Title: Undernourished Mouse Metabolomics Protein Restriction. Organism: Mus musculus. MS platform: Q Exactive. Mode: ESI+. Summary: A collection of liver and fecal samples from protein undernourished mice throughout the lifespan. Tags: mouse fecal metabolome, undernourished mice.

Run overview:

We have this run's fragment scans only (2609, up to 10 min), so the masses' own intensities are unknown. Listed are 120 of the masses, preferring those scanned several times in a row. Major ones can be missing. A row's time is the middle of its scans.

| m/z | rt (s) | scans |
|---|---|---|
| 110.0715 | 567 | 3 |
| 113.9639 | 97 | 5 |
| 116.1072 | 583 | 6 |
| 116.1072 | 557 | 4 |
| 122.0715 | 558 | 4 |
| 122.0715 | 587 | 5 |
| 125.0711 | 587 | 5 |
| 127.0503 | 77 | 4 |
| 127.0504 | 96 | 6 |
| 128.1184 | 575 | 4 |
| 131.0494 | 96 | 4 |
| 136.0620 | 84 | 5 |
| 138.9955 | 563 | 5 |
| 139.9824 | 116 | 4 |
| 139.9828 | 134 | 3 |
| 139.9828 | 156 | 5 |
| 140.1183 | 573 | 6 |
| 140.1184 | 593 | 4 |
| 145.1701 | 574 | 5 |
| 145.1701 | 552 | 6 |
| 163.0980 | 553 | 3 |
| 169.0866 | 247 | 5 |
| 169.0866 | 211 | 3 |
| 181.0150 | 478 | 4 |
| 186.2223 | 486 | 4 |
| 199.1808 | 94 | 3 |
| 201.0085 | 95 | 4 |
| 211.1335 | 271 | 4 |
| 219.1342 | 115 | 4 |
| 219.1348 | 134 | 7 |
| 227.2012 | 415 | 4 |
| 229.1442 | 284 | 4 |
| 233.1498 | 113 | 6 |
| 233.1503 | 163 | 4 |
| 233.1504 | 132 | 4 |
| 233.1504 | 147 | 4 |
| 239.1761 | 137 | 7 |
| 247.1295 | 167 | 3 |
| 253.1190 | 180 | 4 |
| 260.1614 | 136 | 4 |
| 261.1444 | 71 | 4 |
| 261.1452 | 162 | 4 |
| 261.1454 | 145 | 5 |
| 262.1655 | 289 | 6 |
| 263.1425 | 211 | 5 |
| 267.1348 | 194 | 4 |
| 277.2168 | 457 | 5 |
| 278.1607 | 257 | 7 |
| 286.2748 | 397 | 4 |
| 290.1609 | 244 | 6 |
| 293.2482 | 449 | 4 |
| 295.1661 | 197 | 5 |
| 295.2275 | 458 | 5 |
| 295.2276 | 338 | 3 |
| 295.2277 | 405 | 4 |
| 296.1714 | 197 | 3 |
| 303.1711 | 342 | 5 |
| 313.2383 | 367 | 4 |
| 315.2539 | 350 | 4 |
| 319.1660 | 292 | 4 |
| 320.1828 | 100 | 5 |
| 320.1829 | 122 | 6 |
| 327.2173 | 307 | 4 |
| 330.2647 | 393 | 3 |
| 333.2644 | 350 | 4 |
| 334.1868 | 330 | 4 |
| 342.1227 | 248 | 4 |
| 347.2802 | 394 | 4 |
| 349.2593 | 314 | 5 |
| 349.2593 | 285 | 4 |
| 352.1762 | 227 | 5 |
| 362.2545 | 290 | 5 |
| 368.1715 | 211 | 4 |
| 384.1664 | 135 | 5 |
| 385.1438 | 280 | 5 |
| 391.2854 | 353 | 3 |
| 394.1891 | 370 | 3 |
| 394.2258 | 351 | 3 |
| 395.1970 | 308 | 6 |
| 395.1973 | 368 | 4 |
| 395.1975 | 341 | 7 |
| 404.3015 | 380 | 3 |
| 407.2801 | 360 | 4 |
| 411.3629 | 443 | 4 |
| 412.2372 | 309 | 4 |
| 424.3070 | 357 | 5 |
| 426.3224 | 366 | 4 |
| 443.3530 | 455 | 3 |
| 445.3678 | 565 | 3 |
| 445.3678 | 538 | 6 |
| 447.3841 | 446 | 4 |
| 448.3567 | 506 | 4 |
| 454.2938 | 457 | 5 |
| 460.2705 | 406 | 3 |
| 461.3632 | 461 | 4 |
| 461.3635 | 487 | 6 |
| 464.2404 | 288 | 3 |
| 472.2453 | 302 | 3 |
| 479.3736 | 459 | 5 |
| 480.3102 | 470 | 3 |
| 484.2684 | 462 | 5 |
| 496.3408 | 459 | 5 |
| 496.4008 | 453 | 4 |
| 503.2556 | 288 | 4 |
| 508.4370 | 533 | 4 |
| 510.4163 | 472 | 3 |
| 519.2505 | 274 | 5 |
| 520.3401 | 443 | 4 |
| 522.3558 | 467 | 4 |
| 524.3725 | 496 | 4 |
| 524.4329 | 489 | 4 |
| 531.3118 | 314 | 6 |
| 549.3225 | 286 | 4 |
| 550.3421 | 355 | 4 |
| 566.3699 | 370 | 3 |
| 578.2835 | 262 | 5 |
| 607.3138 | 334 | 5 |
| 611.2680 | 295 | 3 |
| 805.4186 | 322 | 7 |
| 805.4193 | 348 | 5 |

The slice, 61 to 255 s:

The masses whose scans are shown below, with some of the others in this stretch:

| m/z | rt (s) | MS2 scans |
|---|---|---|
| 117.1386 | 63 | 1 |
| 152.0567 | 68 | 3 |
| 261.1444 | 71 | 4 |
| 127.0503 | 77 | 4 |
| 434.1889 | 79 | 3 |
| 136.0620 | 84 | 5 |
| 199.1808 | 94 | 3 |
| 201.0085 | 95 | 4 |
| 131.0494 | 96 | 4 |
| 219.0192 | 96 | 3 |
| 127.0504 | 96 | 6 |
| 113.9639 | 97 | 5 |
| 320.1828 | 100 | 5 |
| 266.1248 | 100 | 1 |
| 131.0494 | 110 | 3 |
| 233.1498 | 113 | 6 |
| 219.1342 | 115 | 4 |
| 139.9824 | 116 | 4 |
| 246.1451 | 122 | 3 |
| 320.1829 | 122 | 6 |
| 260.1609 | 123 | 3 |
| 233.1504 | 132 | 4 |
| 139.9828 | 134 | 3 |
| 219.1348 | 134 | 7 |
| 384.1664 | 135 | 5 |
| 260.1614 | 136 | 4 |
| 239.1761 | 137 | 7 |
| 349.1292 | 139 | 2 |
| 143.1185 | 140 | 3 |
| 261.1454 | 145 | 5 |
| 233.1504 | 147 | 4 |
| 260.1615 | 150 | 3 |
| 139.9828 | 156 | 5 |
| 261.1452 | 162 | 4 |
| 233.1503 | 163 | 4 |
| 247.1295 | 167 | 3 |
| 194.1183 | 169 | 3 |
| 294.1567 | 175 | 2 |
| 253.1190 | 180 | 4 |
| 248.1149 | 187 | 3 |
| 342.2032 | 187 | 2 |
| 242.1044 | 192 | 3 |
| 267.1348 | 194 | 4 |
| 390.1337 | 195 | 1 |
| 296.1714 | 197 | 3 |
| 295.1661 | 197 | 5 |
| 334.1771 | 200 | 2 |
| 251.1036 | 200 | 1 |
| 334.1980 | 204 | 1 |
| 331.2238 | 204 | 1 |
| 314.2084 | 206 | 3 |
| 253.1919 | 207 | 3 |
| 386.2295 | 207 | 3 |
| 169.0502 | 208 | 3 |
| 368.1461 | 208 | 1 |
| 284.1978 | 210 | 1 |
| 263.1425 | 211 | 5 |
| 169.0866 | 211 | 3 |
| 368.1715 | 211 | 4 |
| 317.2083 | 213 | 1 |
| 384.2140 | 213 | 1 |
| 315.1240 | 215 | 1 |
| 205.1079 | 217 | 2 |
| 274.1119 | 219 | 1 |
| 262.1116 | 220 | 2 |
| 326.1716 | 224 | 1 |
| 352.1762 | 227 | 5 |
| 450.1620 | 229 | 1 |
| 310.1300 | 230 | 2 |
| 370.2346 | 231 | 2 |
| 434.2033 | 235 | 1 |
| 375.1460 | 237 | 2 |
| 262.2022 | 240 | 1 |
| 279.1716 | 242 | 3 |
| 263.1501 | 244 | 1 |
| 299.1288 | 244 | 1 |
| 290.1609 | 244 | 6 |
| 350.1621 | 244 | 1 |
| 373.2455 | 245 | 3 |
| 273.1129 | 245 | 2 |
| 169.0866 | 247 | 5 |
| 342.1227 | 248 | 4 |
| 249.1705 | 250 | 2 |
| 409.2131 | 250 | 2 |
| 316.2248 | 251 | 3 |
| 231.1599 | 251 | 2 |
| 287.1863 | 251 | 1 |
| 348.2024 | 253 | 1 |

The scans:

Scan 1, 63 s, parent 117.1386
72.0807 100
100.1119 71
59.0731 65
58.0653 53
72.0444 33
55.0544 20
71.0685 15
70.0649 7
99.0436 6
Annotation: Ion formula probably C6H17N2+.
Fragment ions:
- 100.1119 C6H14N+
- 72.0807 C4H10N+
- 58.0653 C3H8N+
- 55.0544 C4H7+

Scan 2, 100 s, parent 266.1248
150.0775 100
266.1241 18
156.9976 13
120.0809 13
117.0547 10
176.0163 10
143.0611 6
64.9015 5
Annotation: C11H16N5O3+; most likely C11H15N5O3 as [M+H]+. No structure assigned.
Ranked candidates for C11H15N5O3 [M+H]+:
- 0.18 N6-Methyl-deoxyadenosine, CNc1ncnc2c1ncn2C1CC(O)C(CO)O1
- 0.82 none of these
Fragment ions:
- 266.1241 precursor
- 150.0775 C6H8N5+
- 143.0611 C9H7N2+
- 120.0809 C8H10N+
- 117.0547 C5H9O3+

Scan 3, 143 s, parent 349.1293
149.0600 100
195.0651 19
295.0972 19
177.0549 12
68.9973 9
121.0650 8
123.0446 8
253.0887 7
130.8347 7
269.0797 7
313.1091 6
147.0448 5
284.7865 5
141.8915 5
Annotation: C18H21O7+; most likely C18H20O7 as [M+H]+. No structure assigned.
Fragment ions:
- 313.1091 C18H17O5+
- 295.0972 C18H15O4+
- 195.0651 C10H11O4+
- 177.0549 C10H9O3+
- 149.0600 C9H9O2+
- 147.0448 C9H7O2+
- 123.0446 C7H7O2+
- 121.0650 C8H9O+
- 68.9973 C3HO2+

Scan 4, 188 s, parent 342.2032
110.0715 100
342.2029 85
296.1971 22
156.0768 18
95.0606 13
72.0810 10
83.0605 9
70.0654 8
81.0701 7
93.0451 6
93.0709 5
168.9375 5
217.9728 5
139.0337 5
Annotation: C16H28N3O5+; most likely C16H27N3O5 as [M+H]+. No structure assigned. Class: Carboxylic acids and derivatives.
Ranked candidates for C16H27N3O5 [M+H]+:
- 0.16 O=C(CC(O)CCCCCCCO)NC(Cc1cnc[nH]1)C(=O)O (in silico)
- 0.84 none of these
Fragment ions:
- 342.2029 precursor
- 296.1971 C15H26N3O3+
- 156.0768 C6H10N3O2+
- 110.0715 C5H8N3+
- 95.0606 C5H7N2+
- 93.0709 C7H9+
- 93.0451 C5H5N2+
- 83.0605 C4H7N2+
- 81.0701 C6H9+
- 72.0810 C4H10N+
- 70.0654 C4H8N+

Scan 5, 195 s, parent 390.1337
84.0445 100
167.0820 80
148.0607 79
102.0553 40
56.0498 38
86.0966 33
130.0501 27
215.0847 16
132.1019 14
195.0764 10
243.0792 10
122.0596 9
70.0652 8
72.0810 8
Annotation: Composition C15H24N3O7S+; not identified further.
Ranked candidates:
- 0.13 Glu-Met-Glu, CSCCC(NC(=O)C(N)CCC(=O)O)C(=O)NC(CCC(=O)O)C(=O)O as [M+H-H2O]+
- 0.11 CSCCC(NC(=O)C1CCC(=O)N1)C(=O)NC(CCC(=O)O)C(=O)O as [M+H]+ (in silico)
- 0.04 CC=C(NC(=O)C(CCSC)NC=O)C(=O)NC(CCC(=O)O)C(=O)O as [M+H]+ (in silico)
- 0.72 none of these
Fragment ions:
- 243.0792 C10H15N2O3S+
- 215.0847 C9H15N2O2S+
- 195.0764 C9H11N2O3+
- 167.0820 C8H11N2O2+
- 148.0607 C5H10NO4+
- 132.1019 C6H14NO2+
- 130.0501 C5H8NO3+
- 122.0596 C7H8NO+
- 102.0553 C4H8NO2+
- 86.0966 C5H12N+
- 84.0445 C4H6NO+
- 72.0810 C4H10N+
- 70.0652 C4H8N+
- 56.0498 C3H6N+

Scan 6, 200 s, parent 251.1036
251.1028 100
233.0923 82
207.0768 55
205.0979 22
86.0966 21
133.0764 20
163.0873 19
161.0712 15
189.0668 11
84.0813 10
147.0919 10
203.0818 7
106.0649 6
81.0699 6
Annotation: Composition C12H15N2O4+; not identified further.
Fragment ions:
- 251.1028 precursor
- 233.0923 C12H13N2O3+
- 207.0768 C10H11N2O3+
- 205.0979 C11H13N2O2+
- 203.0818 C11H11N2O2+
- 189.0668 C10H9N2O2+
- 163.0873 C9H11N2O+
- 161.0712 C9H9N2O+
- 147.0919 C9H11N2+
- 133.0764 C8H9N2+
- 106.0649 C7H8N+
- 84.0813 C5H10N+
- 81.0699 C6H9+

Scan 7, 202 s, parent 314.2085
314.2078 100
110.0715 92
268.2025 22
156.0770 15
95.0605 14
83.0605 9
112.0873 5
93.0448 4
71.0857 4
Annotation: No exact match. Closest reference: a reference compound, CCCCCCCCC(=O)NC(Cc1c[nH]cn1)C(=O)O ([M+H]+ 296.1969), shifted by +18.0106 (+H2O). Ion formula C15H28N3O4+. Likely change: water added: a hydrated form, or a less dehydrated ion of the same compound. The link is tentative.
Fragment ions:
- 314.2078 precursor
- 268.2025 C14H26N3O2+
- 156.0770 C6H10N3O2+
- 112.0873 C5H10N3+
- 110.0715 C5H8N3+
- 95.0605 C5H7N2+
- 93.0448 C5H5N2+
- 83.0605 C4H7N2+

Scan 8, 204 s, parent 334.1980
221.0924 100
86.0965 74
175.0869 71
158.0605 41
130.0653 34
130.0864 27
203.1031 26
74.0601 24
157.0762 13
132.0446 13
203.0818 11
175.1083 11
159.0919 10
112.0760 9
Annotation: C14H28N3O6+; most likely C14H27N3O6 as [M+H]+. No structure assigned.
Fragment ions:
- 221.0924 C11H13N2O3+
- 203.1031 C8H15N2O4+
- 203.0818 C11H11N2O2+
- 175.1083 C7H15N2O3+
- 175.0869 C10H11N2O+
- 159.0919 C10H11N2+
- 158.0605 C10H8NO+
- 157.0762 C10H9N2+
- 132.0446 C8H6NO+
- 130.0864 C6H12NO2+
- 130.0653 C9H8N+
- 112.0760 C6H10NO+
- 86.0965 C5H12N+
- 74.0601 C3H8NO+

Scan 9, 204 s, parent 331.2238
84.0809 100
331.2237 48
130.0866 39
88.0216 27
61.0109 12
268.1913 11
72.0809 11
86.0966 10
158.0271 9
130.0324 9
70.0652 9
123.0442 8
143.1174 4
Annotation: C16H31N2O5+; most likely C16H30N2O5 as [M+H]+. No structure assigned.
Ranked candidates for C16H30N2O5 [M+H]+:
- 0.12 NC(CCCCNC(=O)CCCCCCCCC(=O)O)C(=O)O (in silico)
- 0.07 NCCCCC(NC(=O)CCCCCCCCC(=O)O)C(=O)O (in silico)
- 0.81 none of these
Fragment ions:
- 331.2237 precursor
- 268.1913 C15H26NO3+
- 143.1174 C7H15N2O+
- 130.0866 C6H12NO2+
- 123.0442 C7H7O2+
- 86.0966 C5H12N+
- 84.0809 C5H10N+
- 72.0809 C4H10N+
- 70.0652 C4H8N+

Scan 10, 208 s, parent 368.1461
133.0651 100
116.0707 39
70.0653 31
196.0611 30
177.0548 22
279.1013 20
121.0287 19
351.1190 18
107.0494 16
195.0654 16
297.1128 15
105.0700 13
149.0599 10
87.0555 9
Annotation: Composition C16H22N3O7+; not identified further.
Fragment ions:
- 351.1190 C16H19N2O7+
- 279.1013 C16H13N3O2+•
- 196.0611 C9H10NO4+
- 195.0654 C10H11O4+
- 177.0548 C10H9O3+
- 149.0599 C9H9O2+
- 133.0651 C9H9O+
- 121.0287 C7H5O2+
- 116.0707 C5H10NO2+
- 107.0494 C7H7O+
- 105.0700 C8H9+
- 87.0555 C3H7N2O+
- 70.0653 C4H8N+

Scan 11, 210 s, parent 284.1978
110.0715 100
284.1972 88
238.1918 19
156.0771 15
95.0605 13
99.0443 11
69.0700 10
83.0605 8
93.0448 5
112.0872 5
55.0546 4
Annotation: C14H26N3O3+; most likely C14H25N3O3 as [M+H]+. No structure assigned.
Fragment ions:
- 284.1972 precursor
- 238.1918 C13H24N3O+
- 156.0771 C6H10N3O2+
- 112.0872 C5H10N3+
- 110.0715 C5H8N3+
- 99.0443 C5H7O2+
- 95.0605 C5H7N2+
- 93.0448 C5H5N2+
- 83.0605 C4H7N2+
- 69.0700 C5H9+
- 55.0546 C4H7+

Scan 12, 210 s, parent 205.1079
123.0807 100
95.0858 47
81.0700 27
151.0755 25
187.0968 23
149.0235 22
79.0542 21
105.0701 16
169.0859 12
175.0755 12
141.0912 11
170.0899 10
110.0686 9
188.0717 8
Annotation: C9H17O5+; most likely C9H16O5 as [M+H]+. No structure assigned.
Ranked candidates for C9H16O5 [M+H]+:
- 0.15 4-hydroxynonanedioic acid, O=C(O)CCCCC(O)CCC(=O)O
- 0.08 3-hydroxynonanedioic acid, O=C(O)CCCCCC(O)CC(=O)O (in silico)
- 0.07 2-hydroxynonanedioic acid, O=C(O)CCCCCCC(O)C(=O)O
- 0.70 none of these
Fragment ions:
- 187.0968 C9H15O4+
- 169.0859 C9H13O3+
- 151.0755 C9H11O2+
- 141.0912 C8H13O2+
- 123.0807 C8H11O+
- 105.0701 C8H9+
- 95.0858 C7H11+
- 81.0700 C6H9+
- 79.0542 C6H7+

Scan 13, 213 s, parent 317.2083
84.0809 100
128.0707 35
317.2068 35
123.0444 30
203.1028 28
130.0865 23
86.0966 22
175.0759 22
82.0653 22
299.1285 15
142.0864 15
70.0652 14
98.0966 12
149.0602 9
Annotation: C15H29N2O5+; most likely C15H28N2O5 as [M+H]+. No structure assigned.
Fragment ions:
- 317.2068 precursor
- 203.1028 C8H15N2O4+
- 149.0602 C9H9O2+
- 142.0864 C7H12NO2+
- 130.0865 C6H12NO2+
- 128.0707 C6H10NO2+
- 123.0444 C7H7O2+
- 98.0966 C6H12N+
- 86.0966 C5H12N+
- 84.0809 C5H10N+
- 82.0653 C5H8N+
- 70.0652 C4H8N+

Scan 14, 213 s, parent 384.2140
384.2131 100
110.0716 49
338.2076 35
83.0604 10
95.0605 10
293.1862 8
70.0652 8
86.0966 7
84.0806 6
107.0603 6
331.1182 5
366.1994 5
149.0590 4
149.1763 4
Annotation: C18H30N3O6+; most likely C18H29N3O6 as [M+H]+. No structure assigned.
Ranked candidates for C18H29N3O6 [M+H]+:
- 0.12 O=C(O)CCCCCCCCCC(O)C(=O)NC(Cc1cnc[nH]1)C(=O)O (in silico)
- 0.03 O=C(CCCCCCCC(=O)OCCCO)NC(Cc1c[nH]cn1)C(=O)O (in silico)
- 0.85 none of these
Fragment ions:
- 384.2131 precursor
- 338.2076 C17H28N3O4+
- 293.1862 C16H25N2O3+
- 110.0716 C5H8N3+
- 107.0603 C6H7N2+
- 95.0605 C5H7N2+
- 86.0966 C5H12N+
- 84.0806 C5H10N+
- 83.0604 C4H7N2+
- 70.0652 C4H8N+

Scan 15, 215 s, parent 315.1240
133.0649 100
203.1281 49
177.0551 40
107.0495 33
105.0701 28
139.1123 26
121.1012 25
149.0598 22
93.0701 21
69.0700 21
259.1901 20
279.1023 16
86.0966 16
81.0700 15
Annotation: Mass differences fit 2 H2O to 279.1023. Fragments with one fitting formula: 121.1012 C9H13+, 107.0495 C7H7O+, 105.0701 C8H9+, 93.0701 C7H9+, 86.0966 C5H12N+, 81.0700 C6H9+, 69.0700 C5H9+. Commonly read as 86.0966 (leucine or isoleucine immonium), though other structures fit. No confident formula. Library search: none.

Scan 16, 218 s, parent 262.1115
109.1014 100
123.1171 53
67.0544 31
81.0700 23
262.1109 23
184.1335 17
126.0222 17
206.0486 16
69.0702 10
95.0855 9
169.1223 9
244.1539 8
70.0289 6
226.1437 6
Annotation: Composition C11H20NO4S+; not identified further.
Fragment ions:
- 262.1109 precursor
- 206.0486 C7H12NO4S+
- 184.1335 C10H18NO2+
- 169.1223 C10H17O2+
- 126.0222 C2H8NO3S+
- 123.1171 C9H15+
- 109.1014 C8H13+
- 95.0855 C7H11+
- 81.0700 C6H9+
- 70.0289 C3H4NO+
- 69.0702 C5H9+
- 67.0544 C5H7+

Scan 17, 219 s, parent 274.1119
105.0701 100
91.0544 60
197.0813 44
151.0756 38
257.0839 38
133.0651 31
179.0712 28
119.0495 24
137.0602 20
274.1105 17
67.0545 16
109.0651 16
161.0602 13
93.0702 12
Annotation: Ion formula probably C12H20NO4S+.
Fragment ions:
- 274.1105 precursor
- 257.0839 C12H17O4S+
- 197.0813 C10H13O4+
- 179.0712 C10H11O3+
- 161.0602 C10H9O2+
- 151.0756 C9H11O2+
- 137.0602 C8H9O2+
- 133.0651 C9H9O+
- 119.0495 C8H7O+
- 109.0651 C7H9O+
- 105.0701 C8H9+
- 93.0702 C7H9+
- 91.0544 C7H7+
- 67.0545 C5H7+

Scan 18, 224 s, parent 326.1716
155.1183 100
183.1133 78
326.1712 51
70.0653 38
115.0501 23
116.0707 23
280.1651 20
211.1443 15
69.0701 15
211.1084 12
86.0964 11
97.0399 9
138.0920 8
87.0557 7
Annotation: Ion formula probably C15H24N3O5+. This ion alone may not settle the call.
Fragment ions:
- 326.1712 precursor
- 280.1651 C14H22N3O3+
- 211.1443 C11H19N2O2+
- 211.1084 C10H15N2O3+
- 183.1133 C9H15N2O2+
- 155.1183 C8H15N2O+
- 138.0920 C8H12NO+
- 116.0707 C5H10NO2+
- 115.0501 C4H7N2O2+
- 97.0399 C4H5N2O+
- 87.0557 C3H7N2O+
- 86.0964 C5H12N+
- 70.0653 C4H8N+
- 69.0701 C5H9+

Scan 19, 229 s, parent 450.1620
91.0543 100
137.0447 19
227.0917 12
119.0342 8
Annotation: Formula only (level 4): C18H24O12, [M+NH4]+.
Fragment ions:
- 227.0917 C11H15O5+
- 137.0447 C4H9O5+
- 119.0342 C4H7O4+
- 91.0543 C7H7+

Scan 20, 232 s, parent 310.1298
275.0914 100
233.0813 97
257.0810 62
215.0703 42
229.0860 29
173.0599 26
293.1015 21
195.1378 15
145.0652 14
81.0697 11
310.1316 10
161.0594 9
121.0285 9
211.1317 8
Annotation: Composition C15H20NO6+; not identified further.
Fragment ions:
- 310.1316 precursor
- 293.1015 C15H17O6+
- 275.0914 C15H15O5+
- 257.0810 C15H13O4+
- 233.0813 C13H13O4+
- 229.0860 C14H13O3+
- 215.0703 C13H11O3+
- 195.1378 C12H19O2+
- 173.0599 C11H9O2+
- 161.0594 C10H9O2+
- 145.0652 C10H9O+
- 121.0285 C7H5O2+
- 81.0697 C6H9+

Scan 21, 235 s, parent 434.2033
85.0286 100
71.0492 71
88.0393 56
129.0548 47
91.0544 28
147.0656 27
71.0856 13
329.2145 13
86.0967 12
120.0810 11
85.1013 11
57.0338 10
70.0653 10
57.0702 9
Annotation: Composition C19H32NO10+; not identified further.
Fragment ions:
- 147.0656 C6H11O4+
- 129.0548 C6H9O3+
- 91.0544 C7H7+
- 85.1013 C6H13+
- 85.0286 C4H5O2+
- 71.0856 C5H11+
- 71.0492 C4H7O+
- 57.0702 C4H9+
- 57.0338 C3H5O+

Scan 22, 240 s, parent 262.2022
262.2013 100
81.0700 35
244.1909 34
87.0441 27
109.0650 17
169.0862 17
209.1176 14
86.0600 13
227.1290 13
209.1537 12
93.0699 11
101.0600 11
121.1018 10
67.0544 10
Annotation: C13H28NO4+; most likely C13H27NO4 as [M+H]+. No structure assigned.
Fragment ions:
- 262.2013 precursor
- 244.1909 C13H26NO3+
- 209.1537 C13H21O2+
- 121.1018 C9H13+
- 109.0650 C7H9O+
- 101.0600 C5H9O2+
- 93.0699 C7H9+
- 87.0441 C4H7O2+
- 86.0600 C4H8NO+
- 81.0700 C6H9+
- 67.0544 C5H7+

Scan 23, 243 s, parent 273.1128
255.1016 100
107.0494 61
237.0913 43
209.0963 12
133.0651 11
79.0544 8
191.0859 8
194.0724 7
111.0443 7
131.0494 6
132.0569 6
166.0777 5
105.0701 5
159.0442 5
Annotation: C16H17O4+; most likely C16H16O4 as [M+H]+. No structure assigned.
Fragment ions:
- 255.1016 C16H15O3+
- 237.0913 C16H13O2+
- 209.0963 C15H13O+
- 191.0859 C15H11+
- 159.0442 C10H7O2+
- 133.0651 C9H9O+
- 131.0494 C9H7O+
- 111.0443 C6H7O2+
- 107.0494 C7H7O+
- 105.0701 C8H9+
- 79.0544 C6H7+

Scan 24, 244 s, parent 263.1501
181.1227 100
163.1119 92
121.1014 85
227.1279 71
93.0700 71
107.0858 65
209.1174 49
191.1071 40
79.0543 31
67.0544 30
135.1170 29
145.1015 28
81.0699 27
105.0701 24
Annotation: C12H23O6+; most likely C12H22O6 as [M+H]+. No structure assigned.
Fragment ions:
- 227.1279 C12H19O4+
- 209.1174 C12H17O3+
- 191.1071 C12H15O2+
- 181.1227 C11H17O2+
- 163.1119 C11H15O+
- 145.1015 C11H13+
- 135.1170 C10H15+
- 121.1014 C9H13+
- 107.0858 C8H11+
- 105.0701 C8H9+
- 93.0700 C7H9+
- 81.0699 C6H9+
- 79.0543 C6H7+
- 67.0544 C5H7+

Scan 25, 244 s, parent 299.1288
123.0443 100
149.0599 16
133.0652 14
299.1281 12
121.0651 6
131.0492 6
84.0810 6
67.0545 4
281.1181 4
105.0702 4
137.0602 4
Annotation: Composition C18H19O4+; not identified further.
Fragment ions:
- 299.1281 precursor
- 281.1181 C18H17O3+
- 149.0599 C9H9O2+
- 137.0602 C8H9O2+
- 133.0652 C9H9O+
- 131.0492 C9H7O+
- 123.0443 C7H7O2+
- 121.0651 C8H9O+
- 105.0702 C8H9+
- 67.0545 C5H7+

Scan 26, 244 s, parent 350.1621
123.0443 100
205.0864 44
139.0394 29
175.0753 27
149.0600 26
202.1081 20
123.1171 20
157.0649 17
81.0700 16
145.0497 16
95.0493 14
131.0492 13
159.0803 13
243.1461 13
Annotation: Composition C18H24NO6+; not identified further.
Fragment ions:
- 205.0864 C12H13O3+
- 202.1081 C9H16NO4+
- 175.0753 C11H11O2+
- 159.0803 C11H11O+
- 157.0649 C11H9O+
- 149.0600 C9H9O2+
- 145.0497 C6H9O4+
- 139.0394 C7H7O3+
- 131.0492 C9H7O+
- 123.1171 C9H15+
- 123.0443 C7H7O2+
- 95.0493 C6H7O+
- 81.0700 C6H9+

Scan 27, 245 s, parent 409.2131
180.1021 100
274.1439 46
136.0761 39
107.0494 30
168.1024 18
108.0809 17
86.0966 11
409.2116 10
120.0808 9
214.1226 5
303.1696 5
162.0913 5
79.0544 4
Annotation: C24H29N2O4+; most likely C24H28N2O4 as [M+H]+. No structure assigned.
Fragment ions:
- 409.2116 precursor
- 303.1696 C17H23N2O3+
- 274.1439 C16H20NO3+
- 214.1226 C14H16NO+
- 180.1021 C10H14NO2+
- 168.1024 C9H14NO2+
- 162.0913 C10H12NO+
- 136.0761 C8H10NO+
- 120.0808 C8H10N+
- 108.0809 C7H10N+
- 107.0494 C7H7O+
- 86.0966 C5H12N+
- 79.0544 C6H7+

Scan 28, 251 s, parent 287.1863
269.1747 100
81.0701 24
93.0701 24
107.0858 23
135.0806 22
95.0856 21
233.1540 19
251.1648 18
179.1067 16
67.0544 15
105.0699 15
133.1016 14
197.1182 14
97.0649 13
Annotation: C15H27O5+; most likely C15H26O5 as [M+H]+. No structure assigned.
Fragment ions:
- 269.1747 C15H25O4+
- 251.1648 C15H23O3+
- 233.1540 C15H21O2+
- 197.1182 C11H17O3+
- 135.0806 C9H11O+
- 133.1016 C10H13+
- 107.0858 C8H11+
- 105.0699 C8H9+
- 97.0649 C6H9O+
- 95.0856 C7H11+
- 93.0701 C7H9+
- 81.0701 C6H9+
- 67.0544 C5H7+

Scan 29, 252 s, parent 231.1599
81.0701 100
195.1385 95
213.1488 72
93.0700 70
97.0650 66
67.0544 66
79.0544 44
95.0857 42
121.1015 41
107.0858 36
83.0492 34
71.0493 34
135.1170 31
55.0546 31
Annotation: C12H23O4+; most likely C12H22O4 as [M+H]+. No structure assigned.
Ranked candidates for C12H22O4 [M+H]+:
- 0.26 Dodecanedioic acid, O=C(O)CCCCCCCCCCC(=O)O
- 0.74 none of these
Fragment ions:
- 213.1488 C12H21O3+
- 195.1385 C12H19O2+
- 135.1170 C10H15+
- 121.1015 C9H13+
- 107.0858 C8H11+
- 97.0650 C6H9O+
- 95.0857 C7H11+
- 93.0700 C7H9+
- 83.0492 C5H7O+
- 81.0701 C6H9+
- 79.0544 C6H7+
- 71.0493 C4H7O+
- 67.0544 C5H7+
- 55.0546 C4H7+

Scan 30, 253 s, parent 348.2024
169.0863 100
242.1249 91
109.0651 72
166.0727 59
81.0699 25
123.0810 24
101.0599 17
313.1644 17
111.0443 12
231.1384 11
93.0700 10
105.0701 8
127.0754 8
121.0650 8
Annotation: Composition C16H30NO7+; not identified further.
Fragment ions:
- 313.1644 C16H25O6+
- 242.1249 C8H20NO7+
- 231.1384 C15H19O2+
- 169.0863 C9H13O3+
- 127.0754 C7H11O2+
- 123.0810 C8H11O+
- 121.0650 C8H9O+
- 111.0443 C6H7O2+
- 109.0651 C7H9O+
- 105.0701 C8H9+
- 101.0599 C5H9O2+
- 93.0700 C7H9+
- 81.0699 C6H9+

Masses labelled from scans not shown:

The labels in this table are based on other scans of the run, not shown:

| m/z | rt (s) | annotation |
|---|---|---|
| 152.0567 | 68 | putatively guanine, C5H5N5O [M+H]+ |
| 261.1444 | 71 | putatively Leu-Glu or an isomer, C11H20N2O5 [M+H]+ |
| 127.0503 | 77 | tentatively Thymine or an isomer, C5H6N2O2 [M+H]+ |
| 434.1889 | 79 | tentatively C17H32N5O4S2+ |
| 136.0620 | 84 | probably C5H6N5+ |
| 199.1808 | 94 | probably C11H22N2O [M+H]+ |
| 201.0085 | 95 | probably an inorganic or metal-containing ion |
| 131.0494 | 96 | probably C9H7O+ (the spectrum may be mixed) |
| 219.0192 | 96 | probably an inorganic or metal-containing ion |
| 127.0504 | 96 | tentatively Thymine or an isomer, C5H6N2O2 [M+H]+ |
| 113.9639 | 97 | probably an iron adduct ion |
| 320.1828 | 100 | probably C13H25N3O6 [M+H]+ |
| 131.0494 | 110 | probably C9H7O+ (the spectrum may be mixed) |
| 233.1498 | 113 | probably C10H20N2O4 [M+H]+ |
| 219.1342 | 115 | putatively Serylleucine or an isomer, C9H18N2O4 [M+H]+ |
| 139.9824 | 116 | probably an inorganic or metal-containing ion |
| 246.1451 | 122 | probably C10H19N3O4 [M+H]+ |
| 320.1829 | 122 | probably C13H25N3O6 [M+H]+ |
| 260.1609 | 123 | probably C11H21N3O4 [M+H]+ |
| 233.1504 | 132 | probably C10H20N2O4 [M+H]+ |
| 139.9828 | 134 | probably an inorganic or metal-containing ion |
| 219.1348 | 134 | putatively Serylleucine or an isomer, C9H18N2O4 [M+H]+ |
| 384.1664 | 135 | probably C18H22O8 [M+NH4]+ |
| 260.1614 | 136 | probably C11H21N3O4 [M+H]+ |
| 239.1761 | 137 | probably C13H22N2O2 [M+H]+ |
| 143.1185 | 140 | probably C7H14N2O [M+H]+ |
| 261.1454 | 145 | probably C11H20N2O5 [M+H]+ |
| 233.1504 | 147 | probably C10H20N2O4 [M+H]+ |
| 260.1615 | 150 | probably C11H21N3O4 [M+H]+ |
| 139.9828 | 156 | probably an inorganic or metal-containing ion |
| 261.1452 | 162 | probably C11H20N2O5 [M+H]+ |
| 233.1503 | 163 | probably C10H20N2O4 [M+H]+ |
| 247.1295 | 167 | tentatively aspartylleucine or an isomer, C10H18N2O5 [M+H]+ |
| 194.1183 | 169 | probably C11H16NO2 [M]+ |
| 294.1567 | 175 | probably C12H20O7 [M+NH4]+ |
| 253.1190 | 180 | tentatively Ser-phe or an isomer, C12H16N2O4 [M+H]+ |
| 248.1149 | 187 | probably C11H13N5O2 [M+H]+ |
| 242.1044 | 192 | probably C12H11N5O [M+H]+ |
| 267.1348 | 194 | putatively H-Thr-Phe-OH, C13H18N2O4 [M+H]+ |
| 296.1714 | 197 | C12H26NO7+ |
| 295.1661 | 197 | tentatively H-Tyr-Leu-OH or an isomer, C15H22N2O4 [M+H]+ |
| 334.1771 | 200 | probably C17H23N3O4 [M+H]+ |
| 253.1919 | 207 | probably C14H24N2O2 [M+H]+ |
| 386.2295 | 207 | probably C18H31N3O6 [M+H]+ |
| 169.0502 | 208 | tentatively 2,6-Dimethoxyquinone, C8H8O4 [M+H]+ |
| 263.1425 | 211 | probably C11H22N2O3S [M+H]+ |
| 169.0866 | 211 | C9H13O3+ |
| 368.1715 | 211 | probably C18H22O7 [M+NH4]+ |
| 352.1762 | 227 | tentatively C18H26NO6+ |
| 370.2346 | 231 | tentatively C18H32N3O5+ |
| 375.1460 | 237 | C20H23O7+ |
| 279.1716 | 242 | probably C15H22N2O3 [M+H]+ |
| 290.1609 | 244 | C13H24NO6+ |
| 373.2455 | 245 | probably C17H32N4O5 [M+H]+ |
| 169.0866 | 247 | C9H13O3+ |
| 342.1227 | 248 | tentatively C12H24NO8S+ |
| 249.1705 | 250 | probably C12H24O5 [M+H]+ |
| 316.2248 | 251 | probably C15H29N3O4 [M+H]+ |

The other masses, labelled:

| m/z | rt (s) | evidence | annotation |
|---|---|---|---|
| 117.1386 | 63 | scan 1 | tentatively C6H17N2+ |
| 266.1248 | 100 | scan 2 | probably C11H15N5O3 [M+H]+ |
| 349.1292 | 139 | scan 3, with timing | probably [M+H-H2O]+ of the molecule that gives 384.1664 (C18H22O8) |
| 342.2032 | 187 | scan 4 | probably C16H27N3O5 [M+H]+ |
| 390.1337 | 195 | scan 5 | C15H24N3O7S+ |
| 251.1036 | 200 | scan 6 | C12H15N2O4+ |
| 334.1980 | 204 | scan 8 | probably C14H27N3O6 [M+H]+ |
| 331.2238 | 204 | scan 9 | probably C16H30N2O5 [M+H]+ |
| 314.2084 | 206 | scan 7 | C15H28N3O4+ |
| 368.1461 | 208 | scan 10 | C16H22N3O7+ |
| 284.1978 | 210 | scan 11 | probably C14H25N3O3 [M+H]+ |
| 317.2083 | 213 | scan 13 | probably C15H28N2O5 [M+H]+ |
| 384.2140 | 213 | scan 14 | probably C18H29N3O6 [M+H]+ |
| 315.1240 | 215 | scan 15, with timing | probably [M+H-2H2O]+ of the molecule that gives 368.1715 (C18H22O7) |
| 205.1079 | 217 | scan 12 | probably C9H16O5 [M+H]+ |
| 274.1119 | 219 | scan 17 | tentatively C12H20NO4S+ |
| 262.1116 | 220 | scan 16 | C11H20NO4S+ |
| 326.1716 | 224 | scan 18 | tentatively C15H24N3O5+ |
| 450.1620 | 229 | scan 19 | probably C18H24O12 [M+NH4]+ |
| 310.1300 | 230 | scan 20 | C15H20NO6+ |
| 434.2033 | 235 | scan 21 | C19H32NO10+ |
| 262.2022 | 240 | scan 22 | probably C13H27NO4 [M+H]+ |
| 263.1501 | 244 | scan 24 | probably C12H22O6 [M+H]+ |
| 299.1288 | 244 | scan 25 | C18H19O4+ |
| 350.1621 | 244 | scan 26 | C18H24NO6+ |
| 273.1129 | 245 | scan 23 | probably C16H16O4 [M+H]+ |
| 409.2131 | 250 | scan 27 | probably C24H28N2O4 [M+H]+ |
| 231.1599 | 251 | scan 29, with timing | probably [M+H-H2O]+ of the molecule that gives 249.1705 (C12H24O5) |
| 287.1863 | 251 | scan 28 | probably C15H26O5 [M+H]+ |
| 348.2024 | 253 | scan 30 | C16H30NO7+ |

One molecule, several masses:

- At 135 s, 2 masses probably come from one molecule, C18H22O8: 384.1664 [M+NH4]+ and 349.1292 [M+H-H2O]+.
- At 211 s, 2 masses probably come from one molecule, C18H22O7: 368.1715 [M+NH4]+ and 315.1240 [M+H-2H2O]+.
- At 250 s, 2 masses probably come from one molecule, C12H24O5: 249.1705 [M+H]+ and 231.1599 [M+H-H2O]+.